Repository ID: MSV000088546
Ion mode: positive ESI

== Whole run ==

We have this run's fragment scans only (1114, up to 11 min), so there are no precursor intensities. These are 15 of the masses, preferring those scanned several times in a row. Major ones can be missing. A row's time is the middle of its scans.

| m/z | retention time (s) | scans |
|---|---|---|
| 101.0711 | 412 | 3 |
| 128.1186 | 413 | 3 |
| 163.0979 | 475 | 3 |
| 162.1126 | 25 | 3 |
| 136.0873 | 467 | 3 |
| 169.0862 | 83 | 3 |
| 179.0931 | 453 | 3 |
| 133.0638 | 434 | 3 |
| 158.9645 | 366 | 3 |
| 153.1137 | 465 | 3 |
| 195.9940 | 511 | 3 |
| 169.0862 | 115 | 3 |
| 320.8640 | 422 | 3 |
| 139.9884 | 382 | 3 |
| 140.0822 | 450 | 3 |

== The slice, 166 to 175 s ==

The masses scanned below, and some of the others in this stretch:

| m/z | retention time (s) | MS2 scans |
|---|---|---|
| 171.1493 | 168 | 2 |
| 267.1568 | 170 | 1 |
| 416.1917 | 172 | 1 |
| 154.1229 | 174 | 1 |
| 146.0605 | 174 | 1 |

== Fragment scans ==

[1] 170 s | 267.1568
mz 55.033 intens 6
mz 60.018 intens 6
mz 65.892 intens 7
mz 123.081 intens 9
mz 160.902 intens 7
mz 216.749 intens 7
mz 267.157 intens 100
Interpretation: Ion formula probably C13H24NaO4+. Another ion of the same compound would help confirm this.

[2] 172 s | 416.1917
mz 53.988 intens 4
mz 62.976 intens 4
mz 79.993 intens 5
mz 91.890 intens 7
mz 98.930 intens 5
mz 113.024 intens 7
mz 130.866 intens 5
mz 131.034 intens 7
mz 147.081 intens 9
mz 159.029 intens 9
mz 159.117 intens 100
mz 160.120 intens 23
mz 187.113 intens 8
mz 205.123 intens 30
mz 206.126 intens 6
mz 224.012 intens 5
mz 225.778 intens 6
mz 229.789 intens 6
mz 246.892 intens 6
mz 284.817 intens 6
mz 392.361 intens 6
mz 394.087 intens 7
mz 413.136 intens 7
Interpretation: Likely formula C19H26O9 ([M+NH4]+, ion C19H30NO9+). A better scan would help confirm this. Estimated probability 0.91.
Peaks:
  m/z 205.123 C13H17O2+
  m/z 187.113 C13H15O+
  m/z 159.117 C12H15+
  m/z 159.029 C6H7O5+
  m/z 147.081 C10H11O+
  m/z 131.034 C5H7O4+
  m/z 113.024 C5H5O3+

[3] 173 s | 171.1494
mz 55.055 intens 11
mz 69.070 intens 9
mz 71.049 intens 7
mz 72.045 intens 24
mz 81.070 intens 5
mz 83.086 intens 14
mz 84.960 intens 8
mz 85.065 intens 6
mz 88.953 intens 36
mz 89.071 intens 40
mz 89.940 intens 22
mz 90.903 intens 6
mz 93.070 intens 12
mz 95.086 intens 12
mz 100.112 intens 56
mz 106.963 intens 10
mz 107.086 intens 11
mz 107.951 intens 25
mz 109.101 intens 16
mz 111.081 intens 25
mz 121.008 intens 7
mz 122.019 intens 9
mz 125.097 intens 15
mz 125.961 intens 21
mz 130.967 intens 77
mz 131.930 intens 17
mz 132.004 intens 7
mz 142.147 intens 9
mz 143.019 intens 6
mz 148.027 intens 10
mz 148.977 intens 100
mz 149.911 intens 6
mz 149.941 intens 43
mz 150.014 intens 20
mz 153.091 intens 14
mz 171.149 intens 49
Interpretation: Likely formula C9H18N2O ([M+H]+, ion C9H19N2O+). Some main peaks are unassigned, so the spectrum may be mixed.

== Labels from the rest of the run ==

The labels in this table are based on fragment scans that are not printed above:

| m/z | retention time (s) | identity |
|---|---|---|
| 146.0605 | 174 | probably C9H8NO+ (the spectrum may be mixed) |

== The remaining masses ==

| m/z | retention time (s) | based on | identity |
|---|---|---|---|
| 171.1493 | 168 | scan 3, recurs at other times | probably C9H18N2O [M+H]+ (the spectrum may be mixed) (perhaps background, or a peak's tail) |
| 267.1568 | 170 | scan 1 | tentatively C13H24NaO4+ |
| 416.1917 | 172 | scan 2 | probably C19H26O9 [M+NH4]+ |
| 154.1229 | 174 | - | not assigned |